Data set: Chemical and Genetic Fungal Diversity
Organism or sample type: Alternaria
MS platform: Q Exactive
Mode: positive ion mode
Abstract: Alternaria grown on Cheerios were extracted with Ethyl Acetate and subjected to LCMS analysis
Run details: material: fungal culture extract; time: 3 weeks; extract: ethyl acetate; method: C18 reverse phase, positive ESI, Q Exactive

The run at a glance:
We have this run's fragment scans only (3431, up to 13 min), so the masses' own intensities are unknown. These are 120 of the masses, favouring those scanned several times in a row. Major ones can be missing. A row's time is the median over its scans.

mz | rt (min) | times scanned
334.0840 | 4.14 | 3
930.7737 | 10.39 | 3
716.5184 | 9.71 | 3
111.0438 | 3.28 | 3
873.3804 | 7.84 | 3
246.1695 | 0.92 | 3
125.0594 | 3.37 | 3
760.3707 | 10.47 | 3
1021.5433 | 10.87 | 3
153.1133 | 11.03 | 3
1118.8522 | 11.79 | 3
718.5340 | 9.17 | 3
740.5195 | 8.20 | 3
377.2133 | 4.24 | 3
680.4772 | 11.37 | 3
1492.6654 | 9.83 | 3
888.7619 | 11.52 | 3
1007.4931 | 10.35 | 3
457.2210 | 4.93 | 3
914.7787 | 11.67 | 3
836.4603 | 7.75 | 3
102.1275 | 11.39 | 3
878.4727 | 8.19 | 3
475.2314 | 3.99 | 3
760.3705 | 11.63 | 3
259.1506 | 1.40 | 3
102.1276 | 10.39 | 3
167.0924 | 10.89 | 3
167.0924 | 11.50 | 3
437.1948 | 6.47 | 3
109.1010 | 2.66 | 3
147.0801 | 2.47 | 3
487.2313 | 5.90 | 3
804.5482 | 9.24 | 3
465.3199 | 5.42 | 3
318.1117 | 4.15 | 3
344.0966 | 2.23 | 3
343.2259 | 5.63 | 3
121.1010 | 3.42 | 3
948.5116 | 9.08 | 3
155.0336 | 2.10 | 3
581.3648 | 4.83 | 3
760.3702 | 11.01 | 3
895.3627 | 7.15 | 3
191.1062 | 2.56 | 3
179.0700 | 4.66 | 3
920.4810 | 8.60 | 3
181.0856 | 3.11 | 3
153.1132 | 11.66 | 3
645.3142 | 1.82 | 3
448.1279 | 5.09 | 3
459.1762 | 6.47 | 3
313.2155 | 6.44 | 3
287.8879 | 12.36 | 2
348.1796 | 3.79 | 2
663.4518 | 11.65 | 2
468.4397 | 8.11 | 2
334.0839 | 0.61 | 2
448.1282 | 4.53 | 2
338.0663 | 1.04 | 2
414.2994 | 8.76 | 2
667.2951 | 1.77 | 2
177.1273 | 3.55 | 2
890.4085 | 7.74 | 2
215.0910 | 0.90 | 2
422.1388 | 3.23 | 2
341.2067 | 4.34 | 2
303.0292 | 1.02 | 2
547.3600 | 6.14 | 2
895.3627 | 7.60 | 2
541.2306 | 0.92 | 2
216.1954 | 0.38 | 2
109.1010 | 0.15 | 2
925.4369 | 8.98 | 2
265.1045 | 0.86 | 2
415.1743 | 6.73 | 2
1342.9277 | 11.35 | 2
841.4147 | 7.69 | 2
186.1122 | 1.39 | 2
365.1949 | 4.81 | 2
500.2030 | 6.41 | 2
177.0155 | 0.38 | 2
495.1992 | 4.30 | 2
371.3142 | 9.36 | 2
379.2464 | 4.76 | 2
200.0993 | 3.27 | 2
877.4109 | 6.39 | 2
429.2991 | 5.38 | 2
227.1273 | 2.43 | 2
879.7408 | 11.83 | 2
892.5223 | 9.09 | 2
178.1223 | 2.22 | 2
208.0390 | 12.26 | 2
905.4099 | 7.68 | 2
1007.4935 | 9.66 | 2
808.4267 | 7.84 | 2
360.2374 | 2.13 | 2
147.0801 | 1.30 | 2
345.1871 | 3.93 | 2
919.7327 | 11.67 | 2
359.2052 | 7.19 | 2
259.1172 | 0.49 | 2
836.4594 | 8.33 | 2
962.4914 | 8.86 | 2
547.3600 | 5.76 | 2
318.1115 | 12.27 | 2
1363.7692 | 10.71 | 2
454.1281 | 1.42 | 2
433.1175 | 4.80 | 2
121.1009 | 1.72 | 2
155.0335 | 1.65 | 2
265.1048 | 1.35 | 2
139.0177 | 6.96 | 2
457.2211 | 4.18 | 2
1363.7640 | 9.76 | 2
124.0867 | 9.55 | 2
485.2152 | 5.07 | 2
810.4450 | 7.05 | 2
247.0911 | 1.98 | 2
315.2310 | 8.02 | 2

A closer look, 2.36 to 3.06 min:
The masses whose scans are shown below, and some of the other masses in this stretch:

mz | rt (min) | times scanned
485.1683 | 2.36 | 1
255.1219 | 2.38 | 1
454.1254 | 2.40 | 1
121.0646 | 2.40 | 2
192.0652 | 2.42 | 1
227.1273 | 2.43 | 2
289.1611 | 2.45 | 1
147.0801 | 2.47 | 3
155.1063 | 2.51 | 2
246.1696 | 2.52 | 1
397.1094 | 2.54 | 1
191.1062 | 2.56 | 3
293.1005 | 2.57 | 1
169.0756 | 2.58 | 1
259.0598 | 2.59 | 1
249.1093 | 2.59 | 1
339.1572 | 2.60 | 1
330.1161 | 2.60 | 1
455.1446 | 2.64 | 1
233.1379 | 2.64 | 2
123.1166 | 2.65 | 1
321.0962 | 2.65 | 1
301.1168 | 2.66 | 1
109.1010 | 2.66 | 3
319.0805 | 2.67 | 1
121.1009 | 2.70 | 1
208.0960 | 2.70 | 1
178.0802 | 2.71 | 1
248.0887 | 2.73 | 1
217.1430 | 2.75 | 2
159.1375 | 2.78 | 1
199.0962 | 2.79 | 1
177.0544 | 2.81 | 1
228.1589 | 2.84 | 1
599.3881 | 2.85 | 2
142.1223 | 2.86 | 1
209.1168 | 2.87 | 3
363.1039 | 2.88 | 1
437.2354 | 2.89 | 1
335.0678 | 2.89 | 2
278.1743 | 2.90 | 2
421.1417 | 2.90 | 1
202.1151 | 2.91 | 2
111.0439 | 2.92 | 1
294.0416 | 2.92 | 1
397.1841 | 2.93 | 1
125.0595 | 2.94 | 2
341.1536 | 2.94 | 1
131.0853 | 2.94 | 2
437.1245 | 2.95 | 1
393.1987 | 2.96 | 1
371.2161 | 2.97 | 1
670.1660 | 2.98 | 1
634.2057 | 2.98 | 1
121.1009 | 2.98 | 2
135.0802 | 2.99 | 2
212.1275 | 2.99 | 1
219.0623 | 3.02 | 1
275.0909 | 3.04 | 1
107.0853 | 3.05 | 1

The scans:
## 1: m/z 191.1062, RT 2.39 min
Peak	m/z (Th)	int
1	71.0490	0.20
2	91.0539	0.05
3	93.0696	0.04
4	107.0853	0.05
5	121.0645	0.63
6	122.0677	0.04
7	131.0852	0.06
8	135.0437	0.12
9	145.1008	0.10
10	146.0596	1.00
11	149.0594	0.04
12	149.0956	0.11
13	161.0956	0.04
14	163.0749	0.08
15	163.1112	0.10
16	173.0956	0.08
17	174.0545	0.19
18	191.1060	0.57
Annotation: Ion formula C12H15O2+; adduct and structure open.

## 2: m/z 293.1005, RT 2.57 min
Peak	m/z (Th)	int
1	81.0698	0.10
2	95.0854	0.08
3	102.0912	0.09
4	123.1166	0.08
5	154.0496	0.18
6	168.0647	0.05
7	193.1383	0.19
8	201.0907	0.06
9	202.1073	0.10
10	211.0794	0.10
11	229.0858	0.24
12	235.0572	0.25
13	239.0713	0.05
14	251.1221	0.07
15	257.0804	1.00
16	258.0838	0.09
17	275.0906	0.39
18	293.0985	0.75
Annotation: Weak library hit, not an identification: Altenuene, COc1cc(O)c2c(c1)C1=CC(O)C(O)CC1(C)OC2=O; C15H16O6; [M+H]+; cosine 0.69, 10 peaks. Formula candidates: C15H17O6+, score 0.80. Top candidate: [M+H]+ of C15H16O6. Assuming C15H17O6+: peaks explained: 275.0906 C15H15O5+, 257.0804 C15H13O4+, 229.0858 C14H13O3+, 201.0907 C13H13O2+, 95.0854 C7H11+, 81.0698 C6H9+. Neutral losses: H2O to 275.0906, 2 H2O to 257.0804, CH2O2 + H2O to 229.0858.

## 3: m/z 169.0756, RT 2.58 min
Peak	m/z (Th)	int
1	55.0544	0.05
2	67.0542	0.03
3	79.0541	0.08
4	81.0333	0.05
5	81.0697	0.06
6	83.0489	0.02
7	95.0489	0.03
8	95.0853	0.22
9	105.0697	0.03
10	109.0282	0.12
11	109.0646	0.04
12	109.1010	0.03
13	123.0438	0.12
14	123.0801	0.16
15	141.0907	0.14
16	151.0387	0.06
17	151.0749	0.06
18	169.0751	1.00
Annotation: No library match. No formula scored well.

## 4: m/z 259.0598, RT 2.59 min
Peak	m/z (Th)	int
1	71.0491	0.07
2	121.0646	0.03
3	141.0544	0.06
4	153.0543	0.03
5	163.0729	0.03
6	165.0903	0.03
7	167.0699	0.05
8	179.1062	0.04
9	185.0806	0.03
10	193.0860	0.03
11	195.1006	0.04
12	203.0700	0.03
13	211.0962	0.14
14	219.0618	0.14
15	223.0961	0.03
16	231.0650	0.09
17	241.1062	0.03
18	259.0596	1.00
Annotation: Ion formula C14H11O5+; adduct and structure open. This scan alone may not settle the call.

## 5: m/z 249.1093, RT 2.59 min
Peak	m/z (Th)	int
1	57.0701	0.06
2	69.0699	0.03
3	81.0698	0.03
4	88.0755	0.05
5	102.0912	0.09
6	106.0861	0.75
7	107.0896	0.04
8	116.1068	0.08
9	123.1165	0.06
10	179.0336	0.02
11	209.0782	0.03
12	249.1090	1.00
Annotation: Ion formula C12H18NaO4+; adduct and structure open. This ion alone may not settle the call.

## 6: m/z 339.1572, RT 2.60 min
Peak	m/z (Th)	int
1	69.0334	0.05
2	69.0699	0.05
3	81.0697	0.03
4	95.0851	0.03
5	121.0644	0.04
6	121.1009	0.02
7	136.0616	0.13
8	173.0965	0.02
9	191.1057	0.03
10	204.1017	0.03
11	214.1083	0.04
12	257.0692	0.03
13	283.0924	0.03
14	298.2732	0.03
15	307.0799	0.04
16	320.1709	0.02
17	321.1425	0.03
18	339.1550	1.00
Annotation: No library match. No formula scored well. Low-mass fragments fit 136.0616 C5H6N5+, 121.0644 C8H9O+, 95.0851 C7H11+, 81.0697 C6H9+, 69.0699 C5H9+, 69.0334 C4H5O+. Commonly read as 136.0616 (protonated adenine), though other structures fit.

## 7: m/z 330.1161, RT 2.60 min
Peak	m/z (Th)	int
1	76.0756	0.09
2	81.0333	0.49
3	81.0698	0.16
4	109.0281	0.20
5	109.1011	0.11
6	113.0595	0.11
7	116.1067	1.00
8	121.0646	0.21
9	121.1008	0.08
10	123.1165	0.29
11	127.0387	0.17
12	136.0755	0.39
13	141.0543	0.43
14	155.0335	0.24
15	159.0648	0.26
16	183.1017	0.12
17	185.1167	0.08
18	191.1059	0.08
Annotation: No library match. No formula scored well. Low-mass fragments fit 159.0648 C7H11O4+, 155.0335 C7H7O4+, 141.0543 C7H9O3+, 136.0755 C8H10NO+, 127.0387 C6H7O3+, 123.1165 C9H15+, 121.0646 C8H9O+, 116.1067 C6H14NO+, 113.0595 C6H9O2+, 109.1011 C8H13+, 109.0281 C6H5O2+, 81.0698 C6H9+, 81.0333 C5H5O+, 76.0756 C3H10NO+. Commonly read as 136.0755 (tyrosine immonium), though other structures fit.

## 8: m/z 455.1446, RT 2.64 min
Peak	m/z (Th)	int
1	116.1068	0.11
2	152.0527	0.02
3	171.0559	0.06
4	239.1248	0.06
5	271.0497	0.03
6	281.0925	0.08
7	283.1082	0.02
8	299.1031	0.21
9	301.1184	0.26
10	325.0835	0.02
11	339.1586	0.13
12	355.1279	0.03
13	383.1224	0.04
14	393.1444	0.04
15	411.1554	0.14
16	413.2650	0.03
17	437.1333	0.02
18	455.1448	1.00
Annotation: C18H28N2NaO8S+; most likely C18H28N2O8S as [M+Na]+. No structure assigned. (p = 0.79).
Assigned peaks: 116.1068 C6H14NO+ | 152.0527 C8H10NS+ | 239.1248 C11H20NaO4+ | 283.1082 C11H20N2NaO3S+ | 325.0835 C14H17N2O5S+ | 355.1279 C14H24N2NaO5S+ | 393.1444 C17H26N2NaO5S+ loss of CH2O3 | 411.1554 C17H28N2NaO6S+ loss of CO2 | 437.1333 C18H26N2NaO7S+ loss of H2O | 455.1448 C18H28N2NaO8S+ (precursor)

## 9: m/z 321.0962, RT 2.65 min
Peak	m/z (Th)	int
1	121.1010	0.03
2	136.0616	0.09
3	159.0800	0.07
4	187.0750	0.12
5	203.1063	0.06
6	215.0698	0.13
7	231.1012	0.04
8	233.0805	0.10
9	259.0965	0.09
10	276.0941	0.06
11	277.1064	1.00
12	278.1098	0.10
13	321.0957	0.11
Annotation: Ion formula C16H17O7+; adduct and structure open. This scan alone may not settle the call. (p = 0.90).
Possible structures for C16H16O7 [M+H]+ (probability): Dactylariol, COc1cc(O)c2c(c1)C(=O)C1=C(CC(O)C(C)(O)C1O)C2=O: 11% | none of these: 89%
Assigned peaks: 159.0800 C11H11O+ | 187.0750 C12H11O2+ | 203.1063 C13H15O2+ | 215.0698 C13H11O3+ | 231.1012 C14H15O3+ loss of C2H2O4 | 233.0805 C13H13O4+ loss of C3H4O3 | 259.0965 C15H15O4+ loss of CH2O3 | 277.1064 C15H17O5+ loss of CO2 | 321.0957 C16H17O7+ (precursor)

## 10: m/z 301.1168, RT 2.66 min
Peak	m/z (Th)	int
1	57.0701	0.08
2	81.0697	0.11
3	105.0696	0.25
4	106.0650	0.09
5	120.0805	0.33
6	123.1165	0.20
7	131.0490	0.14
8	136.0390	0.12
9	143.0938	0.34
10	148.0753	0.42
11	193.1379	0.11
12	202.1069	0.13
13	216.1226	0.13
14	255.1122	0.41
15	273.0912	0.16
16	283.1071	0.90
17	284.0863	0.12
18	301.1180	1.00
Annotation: C16H17N2O4+; most likely C16H16N2O4 as [M+H]+. No structure assigned. (p = 0.81).
Assigned peaks: 57.0701 C4H9+ | 81.0697 C6H9+ | 105.0696 C8H9+ | 106.0650 C7H8N+ | 120.0805 C8H10N+ | 131.0490 C9H7O+ | 136.0390 C7H6NO2+ | 148.0753 C9H10NO+ | 255.1122 C15H15N2O2+ loss of CH2O2 | 283.1071 C16H15N2O3+ loss of H2O | 301.1180 C16H17N2O4+ (precursor)

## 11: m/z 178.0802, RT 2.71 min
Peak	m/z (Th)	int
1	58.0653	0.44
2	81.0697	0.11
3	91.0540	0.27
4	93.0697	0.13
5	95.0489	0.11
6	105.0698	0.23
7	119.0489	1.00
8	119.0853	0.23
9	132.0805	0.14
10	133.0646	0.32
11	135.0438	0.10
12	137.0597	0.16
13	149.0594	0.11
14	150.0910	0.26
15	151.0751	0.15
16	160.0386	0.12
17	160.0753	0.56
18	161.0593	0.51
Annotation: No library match. No formula scored well. Low-mass fragments fit 119.0853 C9H11+, 105.0698 C8H9+.

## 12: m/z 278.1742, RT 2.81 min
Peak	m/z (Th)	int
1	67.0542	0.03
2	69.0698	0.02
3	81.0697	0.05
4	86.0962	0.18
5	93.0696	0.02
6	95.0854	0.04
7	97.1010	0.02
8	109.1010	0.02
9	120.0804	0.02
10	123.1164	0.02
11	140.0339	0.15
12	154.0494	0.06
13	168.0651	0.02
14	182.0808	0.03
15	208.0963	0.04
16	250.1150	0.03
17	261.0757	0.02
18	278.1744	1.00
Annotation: C16H24NO3+; most likely C16H23NO3 as [M+H]+. No structure assigned. (p = 0.85).
Possible structures for C16H23NO3 [M+H]+ (probability): Cordypyridone B, C=CC1(C)CC(C)CC(C)C1c1c(O)ccn(O)c1=O: 32% | CC1CC(C)C2c3c(ccn(O)c3=O)OC(C)C2(C)C1: 16% | C=CCC1CC(C)CC(C)C1c1c(O)ccn(O)c1=O: 12% | Hypocrellutin A, CC1CC(C)C2c3c(ccn(O)c3=O)OC(C)(C1)C2C: 10% | none of these: 30%
Assigned peaks: 67.0542 C5H7+ | 69.0698 C5H9+ | 81.0697 C6H9+ | 86.0962 C5H12N+ | 93.0696 C7H9+ | 95.0854 C7H11+ | 97.1010 C7H13+ | 109.1010 C8H13+ | 120.0804 C8H10N+ | 123.1164 C9H15+ | 140.0339 C6H6NO3+ | 154.0494 C7H8NO3+ | 168.0651 C8H10NO3+ | 182.0808 C9H12NO3+ loss of C7H12 | 208.0963 C11H14NO3+ loss of C5H10 | 278.1744 C16H24NO3+ (precursor)

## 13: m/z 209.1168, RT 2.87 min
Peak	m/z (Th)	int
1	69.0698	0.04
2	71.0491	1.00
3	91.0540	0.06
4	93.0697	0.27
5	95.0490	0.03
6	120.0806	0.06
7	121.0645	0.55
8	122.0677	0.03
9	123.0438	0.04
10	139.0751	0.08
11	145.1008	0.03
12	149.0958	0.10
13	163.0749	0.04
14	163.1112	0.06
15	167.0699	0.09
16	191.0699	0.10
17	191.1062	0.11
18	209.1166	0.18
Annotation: Ion formula C12H17O3+; adduct and structure open. (p = 1.00).
Assigned peaks: 71.0491 C4H7O+ | 91.0540 C7H7+ | 93.0697 C7H9+ | 121.0645 C8H9O+ loss of C4H8O2 | 123.0438 C7H7O2+ loss of C5H10O | 139.0751 C8H11O2+ loss of C4H6O | 149.0958 C10H13O+ loss of C2H4O2 | 163.0749 C10H11O2+ loss of C2H6O | 163.1112 C11H15O+ loss of CH2O2 | 167.0699 C9H11O3+ loss of C3H6 | 191.1062 C12H15O2+ loss of H2O | 209.1166 C12H17O3+ (precursor)

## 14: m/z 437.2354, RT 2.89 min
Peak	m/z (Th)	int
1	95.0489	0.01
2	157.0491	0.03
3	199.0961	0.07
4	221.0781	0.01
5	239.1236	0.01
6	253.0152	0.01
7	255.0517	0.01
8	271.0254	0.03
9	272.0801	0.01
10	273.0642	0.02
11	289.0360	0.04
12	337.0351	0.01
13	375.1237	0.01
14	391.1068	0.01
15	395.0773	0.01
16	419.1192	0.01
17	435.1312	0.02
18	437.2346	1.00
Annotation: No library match. No formula scored well. Low-mass fragments fit 157.0491 C7H9O4+, 95.0489 C6H7O+.

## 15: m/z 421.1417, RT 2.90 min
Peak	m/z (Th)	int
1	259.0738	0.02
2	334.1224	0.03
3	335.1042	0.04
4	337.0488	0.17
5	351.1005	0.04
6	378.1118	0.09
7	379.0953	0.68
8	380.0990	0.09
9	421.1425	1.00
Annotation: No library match. Formula candidates: C20H25N2O6S+, score 0.68. Top candidate: [M+H]+ of C20H24N2O6S. Assuming C20H25N2O6S+: fragment formulas: 379.0953 C17H19N2O6S+, 351.1005 C16H19N2O5S+, 337.0488 C14H13N2O6S+, 335.1042 C16H19N2O4S+. Neutral losses: C3H6 to 379.0953.

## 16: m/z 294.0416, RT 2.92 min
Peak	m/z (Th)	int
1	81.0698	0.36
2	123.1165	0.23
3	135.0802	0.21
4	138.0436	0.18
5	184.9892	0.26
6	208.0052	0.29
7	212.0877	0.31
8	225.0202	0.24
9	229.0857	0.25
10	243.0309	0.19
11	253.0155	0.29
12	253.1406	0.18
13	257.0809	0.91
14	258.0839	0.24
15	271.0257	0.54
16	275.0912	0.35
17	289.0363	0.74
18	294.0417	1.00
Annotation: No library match. No formula scored well. Low-mass fragments fit 135.0802 C9H11O+, 81.0698 C6H9+.

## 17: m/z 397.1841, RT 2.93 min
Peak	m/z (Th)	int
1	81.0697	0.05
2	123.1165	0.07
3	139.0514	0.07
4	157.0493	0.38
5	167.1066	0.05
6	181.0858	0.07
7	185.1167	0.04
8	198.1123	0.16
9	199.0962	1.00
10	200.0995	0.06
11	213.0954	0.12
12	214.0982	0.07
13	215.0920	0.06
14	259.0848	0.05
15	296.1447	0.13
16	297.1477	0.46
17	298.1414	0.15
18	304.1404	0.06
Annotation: Best ion formula, uncertain: C20H29O8+. (p = 0.77).
Assigned peaks: 81.0697 C6H9+ | 123.1165 C9H15+ | 157.0493 C7H9O4+ | 167.1066 C10H15O2+ | 181.0858 C10H13O3+ | 185.1167 C10H17O3+ | 199.0962 C10H15O4+ | 297.1477 C19H21O3+ | 298.1414 C15H22O6+•

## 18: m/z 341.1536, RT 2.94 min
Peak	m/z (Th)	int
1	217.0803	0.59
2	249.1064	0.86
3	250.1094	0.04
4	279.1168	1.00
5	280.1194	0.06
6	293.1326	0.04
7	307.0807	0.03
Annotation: C11H22N6NaO5+; most likely C11H22N6O5 as [M+Na]+. No structure assigned. (p = 0.77).
Possible structures for C11H22N6O5 [M+Na]+ (probability): COCNc1nc(N(CO)COC)nc(N(CO)COC)n1: 20% | COCN(CO)c1nc(NCO)nc(N(COC)COC)n1: 17% | none of these: 63%
Assigned peaks: 217.0803 C6H11N5O4+• | 249.1064 C8H14N6NaO2+ loss of C3H8O3 | 279.1168 C9H16N6NaO3+ loss of C2H6O2

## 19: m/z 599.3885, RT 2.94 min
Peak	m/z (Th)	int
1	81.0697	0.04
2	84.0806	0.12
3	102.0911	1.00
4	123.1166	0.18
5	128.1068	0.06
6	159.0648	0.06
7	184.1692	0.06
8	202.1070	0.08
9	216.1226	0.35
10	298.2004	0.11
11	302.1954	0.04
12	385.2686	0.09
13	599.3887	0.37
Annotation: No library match. Formula candidates: C31H55N2O9+, score 0.63. Assuming C31H55N2O9+: fragments: 385.2686 C20H37N2O5+, 298.2004 C16H28NO4+, 216.1226 C10H18NO4+, 202.1070 C9H16NO4+, 184.1692 C11H22NO+, 159.0648 C7H11O4+, 128.1068 C7H14NO+, 123.1166 C9H15+, 102.0911 C5H12NO+, 84.0806 C5H10N+, 81.0697 C6H9+.

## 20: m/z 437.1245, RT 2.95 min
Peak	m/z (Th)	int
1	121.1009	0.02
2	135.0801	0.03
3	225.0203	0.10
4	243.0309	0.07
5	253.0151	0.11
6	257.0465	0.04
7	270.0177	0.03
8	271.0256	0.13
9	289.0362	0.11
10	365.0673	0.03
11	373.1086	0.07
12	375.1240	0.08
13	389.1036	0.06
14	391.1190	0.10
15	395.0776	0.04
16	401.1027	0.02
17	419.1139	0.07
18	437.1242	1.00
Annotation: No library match. Formula candidates: C24H22ClN2O4+, score 0.27; C23H22N2O5P+, score 0.18. Neutral losses: H2O to 419.1139, C3H6 to 395.0776, CH2O2 to 391.1190, CH2O2 + H2O to 373.1086. Low-mass fragments fit 135.0801 C9H11O+.

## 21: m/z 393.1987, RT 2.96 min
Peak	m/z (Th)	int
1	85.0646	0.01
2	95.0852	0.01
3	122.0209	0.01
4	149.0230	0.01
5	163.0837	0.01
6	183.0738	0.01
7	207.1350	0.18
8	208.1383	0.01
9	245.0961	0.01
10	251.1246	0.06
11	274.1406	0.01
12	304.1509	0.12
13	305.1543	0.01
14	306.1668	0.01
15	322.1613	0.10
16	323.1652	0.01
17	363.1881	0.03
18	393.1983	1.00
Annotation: Best ion formula, uncertain: C18H30N2NaO6+. (p = 0.82).
Assigned peaks: 85.0646 C5H9O+ | 163.0837 C7H12N2NaO+ | 207.1350 C11H20NaO2+ | 251.1246 C12H20NaO4+ | 274.1406 C14H21NNaO3+ | 304.1509 C15H23NNaO4+ loss of C3H7NO2 | 306.1668 C15H25NNaO4+ loss of C3H5NO2 | 322.1613 C15H25NNaO5+ loss of C3H5NO | 363.1881 C17H28N2NaO5+ loss of CH2O | 393.1983 C18H30N2NaO6+ (precursor)

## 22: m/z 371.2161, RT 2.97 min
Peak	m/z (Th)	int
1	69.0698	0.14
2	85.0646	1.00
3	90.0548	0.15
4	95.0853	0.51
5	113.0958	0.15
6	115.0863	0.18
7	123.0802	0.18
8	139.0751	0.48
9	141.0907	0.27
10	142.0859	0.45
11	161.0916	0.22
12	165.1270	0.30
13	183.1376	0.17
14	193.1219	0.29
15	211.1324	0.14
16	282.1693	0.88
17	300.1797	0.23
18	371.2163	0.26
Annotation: Best ion formula, uncertain: C18H31N2O6+. This ion alone may not settle the call. (p = 0.71).
Assigned peaks: 69.0698 C5H9+ | 85.0646 C5H9O+ | 90.0548 C3H8NO2+ | 95.0853 C7H11+ | 113.0958 C7H13O+ | 115.0863 C5H11N2O+ | 123.0802 C8H11O+ | 139.0751 C8H11O2+ | 141.0907 C8H13O2+ | 142.0859 C7H12NO2+ | 161.0916 C6H13N2O3+ | 165.1270 C11H17O+ | 183.1376 C11H19O2+ | 193.1219 C12H17O2+ | 211.1324 C12H19O3+ | 282.1693 C15H24NO4+ loss of C3H7NO2 | 300.1797 C15H26NO5+ loss of C3H5NO | 371.2163 C18H31N2O6+ (precursor)

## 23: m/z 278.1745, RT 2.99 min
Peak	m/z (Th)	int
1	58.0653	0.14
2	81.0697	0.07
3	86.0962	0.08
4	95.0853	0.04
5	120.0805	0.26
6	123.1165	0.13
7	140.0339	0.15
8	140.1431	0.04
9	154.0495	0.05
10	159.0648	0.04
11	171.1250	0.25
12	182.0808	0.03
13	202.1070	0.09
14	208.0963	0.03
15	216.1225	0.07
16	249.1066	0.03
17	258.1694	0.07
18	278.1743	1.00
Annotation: C16H24NO3+; most likely C16H23NO3 as [M+H]+. No structure assigned. (p = 0.76).
Assigned peaks: 58.0653 C3H8N+ | 81.0697 C6H9+ | 86.0962 C5H12N+ | 95.0853 C7H11+ | 120.0805 C8H10N+ | 123.1165 C9H15+ | 140.0339 C6H6NO3+ | 140.1431 C9H18N+ | 154.0495 C7H8NO3+ | 182.0808 C9H12NO3+ loss of C7H12 | 208.0963 C11H14NO3+ loss of C5H10 | 278.1743 C16H24NO3+ (precursor)

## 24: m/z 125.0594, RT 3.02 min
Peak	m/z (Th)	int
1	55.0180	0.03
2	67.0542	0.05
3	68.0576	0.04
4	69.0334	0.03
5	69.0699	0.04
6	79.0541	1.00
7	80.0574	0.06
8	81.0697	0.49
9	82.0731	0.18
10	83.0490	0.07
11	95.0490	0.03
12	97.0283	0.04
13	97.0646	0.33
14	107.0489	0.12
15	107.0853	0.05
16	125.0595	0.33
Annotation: Ion formula C7H9O2+; adduct and structure open. (p = 0.99).
Assigned peaks: 67.0542 C5H7+ loss of C2H2O2 | 69.0699 C5H9+ loss of C2O2 | 79.0541 C6H7+ loss of CH2O2 | 81.0697 C6H9+ loss of CO2 | 83.0490 C5H7O+ loss of C2H2O | 97.0646 C6H9O+ loss of CO | 107.0489 C7H7O+ loss of H2O | 125.0595 C7H9O2+ (precursor)

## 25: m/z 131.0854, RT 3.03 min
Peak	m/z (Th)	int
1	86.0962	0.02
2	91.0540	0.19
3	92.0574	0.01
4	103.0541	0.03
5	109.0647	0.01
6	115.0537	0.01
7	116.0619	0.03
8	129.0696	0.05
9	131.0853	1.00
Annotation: Ion formula C10H11+; adduct and structure open. (p = 1.00). Class: Benzene and substituted derivatives.
Assigned peaks: 91.0540 C7H7+ loss of C3H4 | 103.0541 C8H7+ loss of C2H4 | 116.0619 C9H8+• | 131.0853 C10H11+ (precursor)

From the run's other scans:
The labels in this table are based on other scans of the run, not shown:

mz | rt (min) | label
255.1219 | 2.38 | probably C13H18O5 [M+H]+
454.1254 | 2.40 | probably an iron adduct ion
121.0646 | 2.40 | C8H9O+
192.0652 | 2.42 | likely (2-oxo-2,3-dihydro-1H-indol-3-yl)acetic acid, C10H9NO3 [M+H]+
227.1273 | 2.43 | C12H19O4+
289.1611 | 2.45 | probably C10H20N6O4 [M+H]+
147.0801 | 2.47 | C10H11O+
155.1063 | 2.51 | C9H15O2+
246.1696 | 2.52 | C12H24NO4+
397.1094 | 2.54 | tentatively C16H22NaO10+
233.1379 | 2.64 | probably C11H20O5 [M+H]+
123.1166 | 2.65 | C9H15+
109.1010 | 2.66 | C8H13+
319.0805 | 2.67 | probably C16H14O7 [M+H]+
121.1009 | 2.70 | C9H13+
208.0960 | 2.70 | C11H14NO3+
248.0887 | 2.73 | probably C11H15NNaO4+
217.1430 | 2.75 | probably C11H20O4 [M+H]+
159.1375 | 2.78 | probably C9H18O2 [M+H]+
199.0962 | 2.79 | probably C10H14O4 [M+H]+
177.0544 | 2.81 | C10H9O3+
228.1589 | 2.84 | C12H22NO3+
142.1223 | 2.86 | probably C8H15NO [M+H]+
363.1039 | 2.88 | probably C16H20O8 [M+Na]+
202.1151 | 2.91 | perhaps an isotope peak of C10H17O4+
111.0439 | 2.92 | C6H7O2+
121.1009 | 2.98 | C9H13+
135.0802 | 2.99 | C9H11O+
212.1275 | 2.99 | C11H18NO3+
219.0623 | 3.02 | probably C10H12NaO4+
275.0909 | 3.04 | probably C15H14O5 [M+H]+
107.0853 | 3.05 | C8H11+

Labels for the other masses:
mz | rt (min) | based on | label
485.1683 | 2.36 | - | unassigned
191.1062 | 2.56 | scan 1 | probably C12H15O2+
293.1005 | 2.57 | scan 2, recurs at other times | unassigned (perhaps background, or a peak's tail)
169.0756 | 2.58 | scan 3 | unassigned
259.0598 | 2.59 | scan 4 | probably C14H11O5+
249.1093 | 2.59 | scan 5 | probably C12H18NaO4+
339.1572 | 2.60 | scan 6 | unassigned
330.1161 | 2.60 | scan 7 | unassigned
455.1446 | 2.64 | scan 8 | probably C18H28N2O8S [M+Na]+
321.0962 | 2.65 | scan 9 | probably C16H17O7+
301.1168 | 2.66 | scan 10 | probably C16H16N2O4 [M+H]+
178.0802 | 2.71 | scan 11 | unassigned
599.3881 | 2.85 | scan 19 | unassigned
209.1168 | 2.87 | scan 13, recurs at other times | C12H17O3+ (perhaps background, or a peak's tail)
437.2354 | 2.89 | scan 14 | unassigned
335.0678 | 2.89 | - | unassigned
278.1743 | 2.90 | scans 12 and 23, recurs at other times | probably C16H23NO3 [M+H]+ (perhaps background, or a peak's tail)
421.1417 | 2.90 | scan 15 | unassigned
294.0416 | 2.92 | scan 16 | unassigned
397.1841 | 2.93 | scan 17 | tentatively C20H29O8+
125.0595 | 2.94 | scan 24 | C7H9O2+
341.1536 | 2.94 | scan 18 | probably C11H22N6O5 [M+Na]+
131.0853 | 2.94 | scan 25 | C10H11+
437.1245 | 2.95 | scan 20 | unassigned
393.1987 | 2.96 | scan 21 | tentatively C18H30N2NaO6+
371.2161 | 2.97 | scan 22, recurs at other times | tentatively C18H31N2O6+ (perhaps background, or a peak's tail)
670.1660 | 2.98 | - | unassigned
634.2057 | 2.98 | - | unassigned